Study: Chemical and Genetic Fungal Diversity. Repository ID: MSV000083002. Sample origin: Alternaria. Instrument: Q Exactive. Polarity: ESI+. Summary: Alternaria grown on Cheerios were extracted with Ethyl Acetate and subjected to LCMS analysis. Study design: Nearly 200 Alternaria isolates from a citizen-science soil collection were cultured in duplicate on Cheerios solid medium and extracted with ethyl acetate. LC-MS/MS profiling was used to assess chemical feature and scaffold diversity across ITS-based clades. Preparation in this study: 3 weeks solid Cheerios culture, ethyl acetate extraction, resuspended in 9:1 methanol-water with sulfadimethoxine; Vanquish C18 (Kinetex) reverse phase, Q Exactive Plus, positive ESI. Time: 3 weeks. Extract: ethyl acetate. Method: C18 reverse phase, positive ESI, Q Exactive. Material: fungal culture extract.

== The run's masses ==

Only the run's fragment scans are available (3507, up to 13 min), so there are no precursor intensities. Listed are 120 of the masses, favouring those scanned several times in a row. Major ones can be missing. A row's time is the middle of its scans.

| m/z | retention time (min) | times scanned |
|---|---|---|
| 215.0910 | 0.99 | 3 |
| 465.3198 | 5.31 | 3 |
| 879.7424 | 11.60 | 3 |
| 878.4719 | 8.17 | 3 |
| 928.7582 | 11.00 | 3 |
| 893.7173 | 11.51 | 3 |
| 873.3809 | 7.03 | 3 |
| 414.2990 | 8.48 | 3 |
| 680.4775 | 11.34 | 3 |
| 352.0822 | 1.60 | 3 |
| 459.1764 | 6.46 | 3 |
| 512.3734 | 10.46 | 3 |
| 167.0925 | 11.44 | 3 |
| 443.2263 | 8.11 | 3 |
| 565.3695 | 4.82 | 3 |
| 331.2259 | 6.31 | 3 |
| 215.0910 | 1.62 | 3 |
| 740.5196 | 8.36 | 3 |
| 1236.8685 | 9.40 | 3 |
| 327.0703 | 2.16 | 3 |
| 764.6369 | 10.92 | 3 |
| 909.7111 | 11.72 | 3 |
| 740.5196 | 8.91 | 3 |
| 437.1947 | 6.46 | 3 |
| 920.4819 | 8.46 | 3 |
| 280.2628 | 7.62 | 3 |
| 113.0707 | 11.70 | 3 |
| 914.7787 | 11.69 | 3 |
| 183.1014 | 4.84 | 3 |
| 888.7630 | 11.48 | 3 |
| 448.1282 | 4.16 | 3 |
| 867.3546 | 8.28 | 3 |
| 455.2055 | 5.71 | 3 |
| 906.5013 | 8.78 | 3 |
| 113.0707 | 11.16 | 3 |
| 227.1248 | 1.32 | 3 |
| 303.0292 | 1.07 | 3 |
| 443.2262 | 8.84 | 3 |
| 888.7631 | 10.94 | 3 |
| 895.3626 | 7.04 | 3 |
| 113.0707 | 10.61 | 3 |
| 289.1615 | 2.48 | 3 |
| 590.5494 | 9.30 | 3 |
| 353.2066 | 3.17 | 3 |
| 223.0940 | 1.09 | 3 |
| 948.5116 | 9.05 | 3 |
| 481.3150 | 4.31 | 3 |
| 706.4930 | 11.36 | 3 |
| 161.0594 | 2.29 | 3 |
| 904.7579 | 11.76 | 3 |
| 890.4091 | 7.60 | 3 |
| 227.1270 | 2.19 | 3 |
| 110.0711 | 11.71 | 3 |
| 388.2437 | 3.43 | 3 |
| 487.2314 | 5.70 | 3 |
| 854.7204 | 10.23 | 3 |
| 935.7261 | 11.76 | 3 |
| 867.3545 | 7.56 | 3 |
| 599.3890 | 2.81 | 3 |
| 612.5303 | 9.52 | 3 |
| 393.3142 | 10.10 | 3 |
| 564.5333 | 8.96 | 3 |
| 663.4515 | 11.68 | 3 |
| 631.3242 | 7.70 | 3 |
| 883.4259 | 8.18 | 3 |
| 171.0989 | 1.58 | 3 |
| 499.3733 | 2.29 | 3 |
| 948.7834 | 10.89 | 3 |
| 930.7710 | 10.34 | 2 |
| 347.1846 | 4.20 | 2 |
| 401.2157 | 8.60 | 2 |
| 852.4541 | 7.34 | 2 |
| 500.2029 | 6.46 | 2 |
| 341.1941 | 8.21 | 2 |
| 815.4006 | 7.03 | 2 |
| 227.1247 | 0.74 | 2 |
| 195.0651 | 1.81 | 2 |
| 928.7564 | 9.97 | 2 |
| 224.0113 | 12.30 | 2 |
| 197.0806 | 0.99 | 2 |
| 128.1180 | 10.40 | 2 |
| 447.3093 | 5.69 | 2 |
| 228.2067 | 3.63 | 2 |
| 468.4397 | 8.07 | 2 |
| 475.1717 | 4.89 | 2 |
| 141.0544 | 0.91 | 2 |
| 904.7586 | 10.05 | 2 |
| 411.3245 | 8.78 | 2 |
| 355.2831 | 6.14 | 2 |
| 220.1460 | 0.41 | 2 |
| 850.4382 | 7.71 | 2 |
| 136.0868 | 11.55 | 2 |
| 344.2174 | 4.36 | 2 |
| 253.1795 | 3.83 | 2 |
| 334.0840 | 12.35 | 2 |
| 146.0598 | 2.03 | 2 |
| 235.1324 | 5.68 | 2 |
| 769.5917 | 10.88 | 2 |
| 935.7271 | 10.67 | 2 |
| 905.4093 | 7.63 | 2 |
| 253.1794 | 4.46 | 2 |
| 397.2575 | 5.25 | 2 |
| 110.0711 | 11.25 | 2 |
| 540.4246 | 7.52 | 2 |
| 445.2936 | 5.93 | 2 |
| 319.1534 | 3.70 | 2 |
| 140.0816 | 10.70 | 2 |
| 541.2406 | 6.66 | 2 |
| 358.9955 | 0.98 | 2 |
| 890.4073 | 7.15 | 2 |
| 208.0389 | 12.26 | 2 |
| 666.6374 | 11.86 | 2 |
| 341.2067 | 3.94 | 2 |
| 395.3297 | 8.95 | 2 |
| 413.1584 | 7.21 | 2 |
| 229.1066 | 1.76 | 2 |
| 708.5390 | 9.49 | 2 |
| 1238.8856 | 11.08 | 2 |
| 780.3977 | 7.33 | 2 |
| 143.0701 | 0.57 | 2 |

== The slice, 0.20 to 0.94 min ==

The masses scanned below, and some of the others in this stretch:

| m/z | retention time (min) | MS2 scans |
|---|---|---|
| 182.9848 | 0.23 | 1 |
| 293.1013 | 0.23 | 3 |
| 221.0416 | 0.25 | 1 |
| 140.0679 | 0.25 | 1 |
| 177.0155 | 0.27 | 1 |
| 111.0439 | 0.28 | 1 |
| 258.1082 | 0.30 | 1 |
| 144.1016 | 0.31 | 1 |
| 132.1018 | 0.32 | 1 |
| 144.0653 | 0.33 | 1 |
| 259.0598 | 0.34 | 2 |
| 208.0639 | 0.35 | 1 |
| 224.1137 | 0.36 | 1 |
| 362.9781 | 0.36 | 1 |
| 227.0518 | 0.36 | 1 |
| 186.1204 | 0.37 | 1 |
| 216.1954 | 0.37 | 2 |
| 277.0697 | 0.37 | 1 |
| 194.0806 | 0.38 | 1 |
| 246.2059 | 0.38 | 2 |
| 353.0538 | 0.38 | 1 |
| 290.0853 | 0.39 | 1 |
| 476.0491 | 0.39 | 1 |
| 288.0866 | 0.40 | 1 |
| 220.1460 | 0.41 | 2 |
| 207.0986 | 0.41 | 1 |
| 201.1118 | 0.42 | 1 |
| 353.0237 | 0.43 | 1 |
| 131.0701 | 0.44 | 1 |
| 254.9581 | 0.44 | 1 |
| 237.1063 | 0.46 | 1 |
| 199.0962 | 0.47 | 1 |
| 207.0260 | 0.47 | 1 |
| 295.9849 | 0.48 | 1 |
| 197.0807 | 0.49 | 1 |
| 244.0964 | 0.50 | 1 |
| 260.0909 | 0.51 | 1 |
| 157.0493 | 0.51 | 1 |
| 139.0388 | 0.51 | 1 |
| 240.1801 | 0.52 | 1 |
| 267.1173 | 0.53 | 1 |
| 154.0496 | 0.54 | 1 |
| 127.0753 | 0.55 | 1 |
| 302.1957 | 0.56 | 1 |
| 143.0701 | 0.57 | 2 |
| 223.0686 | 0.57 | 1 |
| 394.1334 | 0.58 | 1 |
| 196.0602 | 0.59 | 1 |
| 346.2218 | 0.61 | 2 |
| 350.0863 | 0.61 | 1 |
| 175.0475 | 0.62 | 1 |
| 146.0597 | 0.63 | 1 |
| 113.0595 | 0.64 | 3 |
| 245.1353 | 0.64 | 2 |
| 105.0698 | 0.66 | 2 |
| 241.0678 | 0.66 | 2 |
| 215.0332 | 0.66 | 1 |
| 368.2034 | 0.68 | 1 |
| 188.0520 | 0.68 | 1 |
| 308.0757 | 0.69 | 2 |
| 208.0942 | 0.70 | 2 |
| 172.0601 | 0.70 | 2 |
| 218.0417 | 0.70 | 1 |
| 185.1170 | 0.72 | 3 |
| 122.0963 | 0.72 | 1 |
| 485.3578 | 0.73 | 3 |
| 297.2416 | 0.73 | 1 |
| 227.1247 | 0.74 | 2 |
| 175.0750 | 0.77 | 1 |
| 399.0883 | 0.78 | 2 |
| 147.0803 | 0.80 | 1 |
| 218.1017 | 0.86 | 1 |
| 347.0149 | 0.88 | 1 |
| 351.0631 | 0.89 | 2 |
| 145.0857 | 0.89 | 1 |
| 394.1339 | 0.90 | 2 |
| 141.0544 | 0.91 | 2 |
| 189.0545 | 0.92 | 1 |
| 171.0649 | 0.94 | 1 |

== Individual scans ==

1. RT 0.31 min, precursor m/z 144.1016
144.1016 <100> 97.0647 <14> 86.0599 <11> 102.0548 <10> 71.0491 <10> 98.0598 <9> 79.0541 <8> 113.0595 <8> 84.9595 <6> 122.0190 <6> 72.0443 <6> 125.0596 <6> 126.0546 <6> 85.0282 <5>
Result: Ion formula C7H14NO2+; adduct and structure open. (p = 0.98)

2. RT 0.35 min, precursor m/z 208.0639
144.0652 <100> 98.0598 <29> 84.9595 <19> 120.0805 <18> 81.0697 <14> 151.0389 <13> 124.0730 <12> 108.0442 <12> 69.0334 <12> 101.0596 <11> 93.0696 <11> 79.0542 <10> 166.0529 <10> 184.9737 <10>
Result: C7H14NO4S+; most likely C7H13NO4S as [M+H]+. No structure assigned. (p = 0.92). Likely class: Carboxylic acids and derivatives.
Candidates for C7H13NO4S [M+H]+, with the chance of each:
  0.46 N-Acetylmethionine sulfoxide, CC(=O)NC(CCS(C)=O)C(=O)O
  0.54 none of these

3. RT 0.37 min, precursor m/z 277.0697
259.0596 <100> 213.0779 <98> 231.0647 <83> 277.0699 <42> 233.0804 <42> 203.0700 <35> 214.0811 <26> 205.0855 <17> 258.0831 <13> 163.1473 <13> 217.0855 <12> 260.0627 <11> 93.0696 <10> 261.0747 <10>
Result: C14H13O6+; most likely C14H12O6 as [M+H]+. No structure assigned. (p = 0.91)

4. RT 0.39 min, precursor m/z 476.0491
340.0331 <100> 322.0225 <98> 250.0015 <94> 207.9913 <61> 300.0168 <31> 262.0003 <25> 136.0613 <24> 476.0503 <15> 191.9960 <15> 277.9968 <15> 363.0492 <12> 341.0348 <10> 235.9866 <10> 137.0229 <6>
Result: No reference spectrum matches. No confident formula. Precursor loses C6H8O6 to 300.0168. By mass alone: 136.0613 C5H6N5+.

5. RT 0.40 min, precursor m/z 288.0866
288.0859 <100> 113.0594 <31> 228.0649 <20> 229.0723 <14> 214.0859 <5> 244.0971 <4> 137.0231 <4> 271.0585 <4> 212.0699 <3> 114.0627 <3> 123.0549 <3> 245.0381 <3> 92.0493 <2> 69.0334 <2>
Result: Ion formula C15H14NO5+; adduct and structure open. (p = 0.99)

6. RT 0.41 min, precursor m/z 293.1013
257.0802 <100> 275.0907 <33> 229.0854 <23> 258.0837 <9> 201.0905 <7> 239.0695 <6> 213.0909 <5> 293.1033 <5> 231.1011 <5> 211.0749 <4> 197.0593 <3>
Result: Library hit: Altenuene; C15H16O6; [M+H]+; COc1cc(O)c2c(c1)C1=CC(O)C(O)CC1(C)OC2=O.

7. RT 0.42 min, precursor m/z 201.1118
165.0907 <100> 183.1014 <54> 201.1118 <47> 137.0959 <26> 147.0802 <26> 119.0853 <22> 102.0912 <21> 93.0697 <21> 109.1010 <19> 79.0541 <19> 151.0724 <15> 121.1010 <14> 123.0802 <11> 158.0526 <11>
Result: Ion formula C10H17O4+; adduct and structure open. (p = 1.00)

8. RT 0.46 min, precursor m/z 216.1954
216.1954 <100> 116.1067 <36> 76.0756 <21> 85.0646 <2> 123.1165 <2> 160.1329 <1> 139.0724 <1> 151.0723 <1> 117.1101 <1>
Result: Ion formula C12H26NO2+; adduct and structure open. (p = 1.00)

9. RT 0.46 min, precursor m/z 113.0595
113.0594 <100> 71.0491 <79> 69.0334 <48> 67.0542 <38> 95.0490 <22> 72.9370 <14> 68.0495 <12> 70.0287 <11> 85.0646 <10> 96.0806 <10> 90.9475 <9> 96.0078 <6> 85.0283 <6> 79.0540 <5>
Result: Ion formula C6H9O2+; adduct and structure open. (p = 1.00)

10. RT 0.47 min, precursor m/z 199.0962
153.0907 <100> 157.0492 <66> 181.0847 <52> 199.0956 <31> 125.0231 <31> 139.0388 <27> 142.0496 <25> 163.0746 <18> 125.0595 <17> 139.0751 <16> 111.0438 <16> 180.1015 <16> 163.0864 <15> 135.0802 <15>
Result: C10H15O4+; most likely C10H14O4 as [M+H]+. No structure assigned. (p = 0.96)

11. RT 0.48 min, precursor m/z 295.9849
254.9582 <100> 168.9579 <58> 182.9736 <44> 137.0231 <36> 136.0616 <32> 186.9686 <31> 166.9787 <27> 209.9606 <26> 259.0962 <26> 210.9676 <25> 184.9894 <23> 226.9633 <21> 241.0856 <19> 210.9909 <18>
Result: Probably not a sample metabolite as such: iron adduct ion, FeC10H10NO6+. (p = 0.62)

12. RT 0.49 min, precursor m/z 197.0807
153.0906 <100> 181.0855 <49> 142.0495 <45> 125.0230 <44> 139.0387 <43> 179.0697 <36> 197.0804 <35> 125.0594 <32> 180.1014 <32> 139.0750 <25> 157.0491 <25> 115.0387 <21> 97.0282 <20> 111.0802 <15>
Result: Ion formula C10H13O4+; adduct and structure open. (p = 0.99)

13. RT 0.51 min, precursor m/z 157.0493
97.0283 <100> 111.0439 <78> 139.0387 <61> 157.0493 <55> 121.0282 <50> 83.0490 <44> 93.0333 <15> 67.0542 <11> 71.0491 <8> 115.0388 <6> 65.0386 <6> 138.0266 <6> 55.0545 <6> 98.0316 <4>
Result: Ion formula C7H9O4+; adduct and structure open. (p = 1.00)

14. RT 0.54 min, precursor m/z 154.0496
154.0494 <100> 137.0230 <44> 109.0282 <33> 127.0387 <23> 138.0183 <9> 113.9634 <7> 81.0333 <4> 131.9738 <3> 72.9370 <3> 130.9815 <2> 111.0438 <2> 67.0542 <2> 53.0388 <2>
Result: Ion formula C7H8NO3+; adduct and structure open. (p = 1.00)

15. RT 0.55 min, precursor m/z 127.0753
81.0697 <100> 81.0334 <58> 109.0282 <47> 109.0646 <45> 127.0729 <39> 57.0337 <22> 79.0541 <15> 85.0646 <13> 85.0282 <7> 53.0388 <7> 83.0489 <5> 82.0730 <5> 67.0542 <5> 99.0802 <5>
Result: Ion formula C7H11O2+; adduct and structure open. (p = 1.00)

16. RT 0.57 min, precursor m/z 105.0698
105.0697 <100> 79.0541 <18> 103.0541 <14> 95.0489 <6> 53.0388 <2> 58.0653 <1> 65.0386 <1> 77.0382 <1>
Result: Ion formula C8H9+; adduct and structure open. (p = 1.00)

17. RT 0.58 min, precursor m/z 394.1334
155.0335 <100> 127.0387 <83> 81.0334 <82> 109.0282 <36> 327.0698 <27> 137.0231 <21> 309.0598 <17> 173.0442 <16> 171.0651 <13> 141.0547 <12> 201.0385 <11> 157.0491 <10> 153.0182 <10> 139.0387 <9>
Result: Ion formula C15H24NO11+; adduct and structure open. (p = 1.00)

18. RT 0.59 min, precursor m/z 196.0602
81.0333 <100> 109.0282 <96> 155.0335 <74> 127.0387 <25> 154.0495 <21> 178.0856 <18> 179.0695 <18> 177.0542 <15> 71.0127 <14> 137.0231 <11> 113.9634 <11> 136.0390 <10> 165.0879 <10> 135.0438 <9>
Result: Ion formula C9H10NO4+; adduct and structure open. (p = 0.97)

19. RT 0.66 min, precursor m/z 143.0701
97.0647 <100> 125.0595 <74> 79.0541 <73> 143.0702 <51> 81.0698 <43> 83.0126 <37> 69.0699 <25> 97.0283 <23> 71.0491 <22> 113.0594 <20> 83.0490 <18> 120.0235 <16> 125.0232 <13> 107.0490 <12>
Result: C7H11O3+; most likely C7H10O3 as [M+H]+. No structure assigned. (p = 0.84)

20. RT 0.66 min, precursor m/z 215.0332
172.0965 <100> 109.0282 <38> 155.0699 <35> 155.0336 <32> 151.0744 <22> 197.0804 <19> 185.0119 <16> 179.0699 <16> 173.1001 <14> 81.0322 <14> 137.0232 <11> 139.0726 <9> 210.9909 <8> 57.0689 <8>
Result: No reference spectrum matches. No confident formula. By mass alone: 109.0282 C6H5O2+.

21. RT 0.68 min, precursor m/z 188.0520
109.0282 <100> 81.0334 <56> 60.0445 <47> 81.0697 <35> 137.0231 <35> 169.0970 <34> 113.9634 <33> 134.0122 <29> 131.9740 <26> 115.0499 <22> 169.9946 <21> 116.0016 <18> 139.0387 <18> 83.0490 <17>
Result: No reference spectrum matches. No confident formula. By mass alone: 115.0499 C4H7N2O2+, 60.0445 C2H6NO+.

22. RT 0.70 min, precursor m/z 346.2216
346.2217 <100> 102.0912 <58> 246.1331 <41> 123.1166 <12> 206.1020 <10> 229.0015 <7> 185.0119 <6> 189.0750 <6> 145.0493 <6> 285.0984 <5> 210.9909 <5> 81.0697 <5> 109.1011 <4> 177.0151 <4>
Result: C17H32NO6+; most likely C17H31NO6 as [M+H]+. No structure assigned. (p = 0.97).
Candidates for C17H31NO6 [M+H]+, with the chance of each:
  0.16 CC1(C)CC(O)CC(C)(C)N1CCOC(=O)CCC(=O)OCCO (in silico)
  0.03 COC(=O)CC(OCCN1C(C)(C)CC(O)CC1(C)C)C(=O)OC
  0.81 none of these

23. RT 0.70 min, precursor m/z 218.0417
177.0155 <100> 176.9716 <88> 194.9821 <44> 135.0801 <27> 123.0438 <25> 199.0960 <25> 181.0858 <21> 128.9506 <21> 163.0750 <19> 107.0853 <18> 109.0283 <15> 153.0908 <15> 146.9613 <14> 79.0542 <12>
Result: Ion formula C9H9NNaO4+; adduct and structure open. This ion alone may not settle the call.

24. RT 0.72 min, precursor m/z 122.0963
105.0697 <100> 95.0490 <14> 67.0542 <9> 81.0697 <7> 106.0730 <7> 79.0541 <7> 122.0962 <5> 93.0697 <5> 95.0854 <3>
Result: Ion formula C8H12N+; adduct and structure open. (p = 1.00)

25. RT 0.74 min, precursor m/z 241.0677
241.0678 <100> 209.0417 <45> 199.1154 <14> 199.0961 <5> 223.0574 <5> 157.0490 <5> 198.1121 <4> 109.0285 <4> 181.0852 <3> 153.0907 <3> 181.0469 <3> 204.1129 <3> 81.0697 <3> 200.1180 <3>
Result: C9H14NaO6+; most likely C9H14O6 as [M+Na]+. No structure assigned. (p = 0.92)

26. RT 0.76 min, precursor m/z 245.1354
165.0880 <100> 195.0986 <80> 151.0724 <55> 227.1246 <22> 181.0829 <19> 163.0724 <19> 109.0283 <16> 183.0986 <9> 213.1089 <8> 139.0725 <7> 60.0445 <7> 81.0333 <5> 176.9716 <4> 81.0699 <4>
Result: Tentative composition C8H17N6O3+. (p = 0.70)

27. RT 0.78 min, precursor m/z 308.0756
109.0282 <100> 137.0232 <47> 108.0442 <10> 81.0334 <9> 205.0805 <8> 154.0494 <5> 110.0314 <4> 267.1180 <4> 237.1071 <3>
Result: Ion formula C14H14NO7+; adduct and structure open. (p = 0.99)

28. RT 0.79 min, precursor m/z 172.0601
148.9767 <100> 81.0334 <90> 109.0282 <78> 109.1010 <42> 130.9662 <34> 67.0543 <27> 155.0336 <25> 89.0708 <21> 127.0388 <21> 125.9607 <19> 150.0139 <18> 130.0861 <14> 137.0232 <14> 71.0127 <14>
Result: C7H10NO4+; most likely C7H6O4 as [M+NH4]+. No structure assigned. (p = 0.77)

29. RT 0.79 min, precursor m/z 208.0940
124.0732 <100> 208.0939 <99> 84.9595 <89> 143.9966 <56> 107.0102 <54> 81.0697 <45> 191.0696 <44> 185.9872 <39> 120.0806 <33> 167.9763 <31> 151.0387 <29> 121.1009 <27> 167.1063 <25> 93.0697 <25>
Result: Ion formula C9H15NNaO3+; adduct and structure open. This ion alone may not settle the call.

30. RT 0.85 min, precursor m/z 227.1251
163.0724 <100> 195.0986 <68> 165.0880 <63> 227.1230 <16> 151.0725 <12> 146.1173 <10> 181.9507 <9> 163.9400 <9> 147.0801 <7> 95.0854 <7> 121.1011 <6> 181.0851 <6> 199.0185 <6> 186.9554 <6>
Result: Tentative composition C10H20NaO4+. This spectrum alone may not be enough to confirm it. (p = 0.71)

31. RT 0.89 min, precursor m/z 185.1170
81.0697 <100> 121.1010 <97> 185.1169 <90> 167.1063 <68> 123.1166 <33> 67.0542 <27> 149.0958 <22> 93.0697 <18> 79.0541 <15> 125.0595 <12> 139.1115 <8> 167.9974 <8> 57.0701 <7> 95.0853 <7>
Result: C10H17O3+; most likely C10H16O3 as [M+H]+. No structure assigned. (p = 0.94)

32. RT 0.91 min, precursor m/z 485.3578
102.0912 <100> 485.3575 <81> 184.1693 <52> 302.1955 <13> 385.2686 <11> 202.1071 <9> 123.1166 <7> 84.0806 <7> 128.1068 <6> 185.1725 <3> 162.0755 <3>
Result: C26H49N2O6+; most likely C26H48N2O6 as [M+H]+. No structure assigned. (p = 0.98).
Candidates for C26H48N2O6 [M+H]+, with the chance of each:
  0.49 CC1(C)CC(OC(=O)CCC(=O)OC2CC(C)(C)N(CCO)C(C)(C)C2)CC(C)(C)N1CCO
  0.05 CCON1C(C)(C)CC(OC(=O)CCC(=O)OC2CC(C)(C)N(OCC)C(C)(C)C2)CC1(C)C
  0.46 none of these

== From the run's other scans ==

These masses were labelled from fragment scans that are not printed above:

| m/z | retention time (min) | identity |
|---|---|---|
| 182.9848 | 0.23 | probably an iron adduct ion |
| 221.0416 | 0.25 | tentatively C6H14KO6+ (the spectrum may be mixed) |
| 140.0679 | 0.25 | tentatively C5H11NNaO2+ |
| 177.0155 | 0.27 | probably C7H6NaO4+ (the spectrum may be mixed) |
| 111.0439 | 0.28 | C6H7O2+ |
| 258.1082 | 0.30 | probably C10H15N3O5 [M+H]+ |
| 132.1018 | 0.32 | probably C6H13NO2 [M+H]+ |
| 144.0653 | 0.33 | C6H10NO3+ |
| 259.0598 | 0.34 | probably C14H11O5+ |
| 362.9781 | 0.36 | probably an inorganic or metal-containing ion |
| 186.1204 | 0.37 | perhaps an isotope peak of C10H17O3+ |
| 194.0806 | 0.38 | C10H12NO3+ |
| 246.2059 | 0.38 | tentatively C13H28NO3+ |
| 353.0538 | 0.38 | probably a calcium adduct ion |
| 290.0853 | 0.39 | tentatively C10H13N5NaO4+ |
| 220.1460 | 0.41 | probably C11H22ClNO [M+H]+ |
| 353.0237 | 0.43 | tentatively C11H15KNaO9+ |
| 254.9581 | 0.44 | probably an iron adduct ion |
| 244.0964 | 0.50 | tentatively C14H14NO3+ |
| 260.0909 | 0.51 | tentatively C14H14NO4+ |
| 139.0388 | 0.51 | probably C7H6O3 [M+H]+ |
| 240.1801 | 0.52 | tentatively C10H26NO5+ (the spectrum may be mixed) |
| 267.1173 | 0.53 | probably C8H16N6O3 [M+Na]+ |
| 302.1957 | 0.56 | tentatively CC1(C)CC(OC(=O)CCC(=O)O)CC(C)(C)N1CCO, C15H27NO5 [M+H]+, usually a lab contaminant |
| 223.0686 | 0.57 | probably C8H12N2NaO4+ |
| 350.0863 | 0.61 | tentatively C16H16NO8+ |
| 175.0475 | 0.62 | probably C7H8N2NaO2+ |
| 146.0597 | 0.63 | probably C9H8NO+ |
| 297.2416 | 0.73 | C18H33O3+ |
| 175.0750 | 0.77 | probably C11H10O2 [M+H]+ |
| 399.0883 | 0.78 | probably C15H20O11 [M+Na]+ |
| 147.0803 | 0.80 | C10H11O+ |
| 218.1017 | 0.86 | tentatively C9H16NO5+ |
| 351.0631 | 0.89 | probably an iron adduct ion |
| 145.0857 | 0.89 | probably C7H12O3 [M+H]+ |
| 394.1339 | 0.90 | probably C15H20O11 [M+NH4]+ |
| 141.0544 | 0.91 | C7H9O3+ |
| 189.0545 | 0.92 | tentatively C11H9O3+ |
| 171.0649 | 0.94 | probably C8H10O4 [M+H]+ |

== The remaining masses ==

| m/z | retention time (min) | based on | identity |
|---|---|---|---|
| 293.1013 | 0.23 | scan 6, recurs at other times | putatively Altenuene, C15H16O6 [M+H]+ (perhaps background, or a peak's tail) |
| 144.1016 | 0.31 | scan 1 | C7H14NO2+ |
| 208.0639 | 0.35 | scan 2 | probably C7H13NO4S [M+H]+ |
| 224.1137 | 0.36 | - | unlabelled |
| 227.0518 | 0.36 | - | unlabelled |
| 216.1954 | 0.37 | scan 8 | C12H26NO2+ |
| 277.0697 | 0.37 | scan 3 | probably C14H12O6 [M+H]+ |
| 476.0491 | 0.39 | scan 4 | unlabelled |
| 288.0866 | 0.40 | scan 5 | C15H14NO5+ |
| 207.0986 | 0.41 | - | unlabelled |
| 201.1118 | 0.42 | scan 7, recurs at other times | C10H17O4+ (perhaps background, or a peak's tail) |
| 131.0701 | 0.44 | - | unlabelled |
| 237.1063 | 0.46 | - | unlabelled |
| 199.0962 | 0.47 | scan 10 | probably C10H14O4 [M+H]+ |
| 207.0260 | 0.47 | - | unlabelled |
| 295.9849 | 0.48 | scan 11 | probably an iron adduct ion |
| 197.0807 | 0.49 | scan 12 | C10H13O4+ |
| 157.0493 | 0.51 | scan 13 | C7H9O4+ |
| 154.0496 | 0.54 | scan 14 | C7H8NO3+ |
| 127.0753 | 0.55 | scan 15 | C7H11O2+ |
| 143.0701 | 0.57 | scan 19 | probably C7H10O3 [M+H]+ |
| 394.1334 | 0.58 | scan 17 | C15H24NO11+ |
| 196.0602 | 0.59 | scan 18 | C9H10NO4+ |
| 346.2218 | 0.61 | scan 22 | probably C17H31NO6 [M+H]+ |
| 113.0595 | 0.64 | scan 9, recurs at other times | C6H9O2+ (perhaps background, or a peak's tail) |
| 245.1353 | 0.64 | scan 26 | tentatively C8H17N6O3+ |
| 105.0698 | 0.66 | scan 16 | C8H9+ |
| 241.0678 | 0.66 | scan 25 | probably C9H14O6 [M+Na]+ |
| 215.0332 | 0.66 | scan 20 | unlabelled |
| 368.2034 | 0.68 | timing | probably [M+Na]+ of the molecule that gives 346.2218 (C17H31NO6) |
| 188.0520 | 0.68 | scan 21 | unlabelled |
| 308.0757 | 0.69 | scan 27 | C14H14NO7+ |
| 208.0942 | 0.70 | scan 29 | probably C9H15NNaO3+ |
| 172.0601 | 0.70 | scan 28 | probably C7H6O4 [M+NH4]+ |
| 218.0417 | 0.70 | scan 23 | probably C9H9NNaO4+ |
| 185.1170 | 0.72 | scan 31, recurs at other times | probably C10H16O3 [M+H]+ (perhaps background, or a peak's tail) |
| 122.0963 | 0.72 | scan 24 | C8H12N+ |
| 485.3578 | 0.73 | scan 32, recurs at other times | probably C26H48N2O6 [M+H]+ (perhaps background, or a peak's tail) |
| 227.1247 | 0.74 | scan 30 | tentatively C10H20NaO4+ |
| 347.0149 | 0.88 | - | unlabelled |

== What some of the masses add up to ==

- At 0.61 min, 2 masses probably come from one molecule, C17H31NO6: 346.2218 [M+H]+ and 368.2034 [M+Na]+.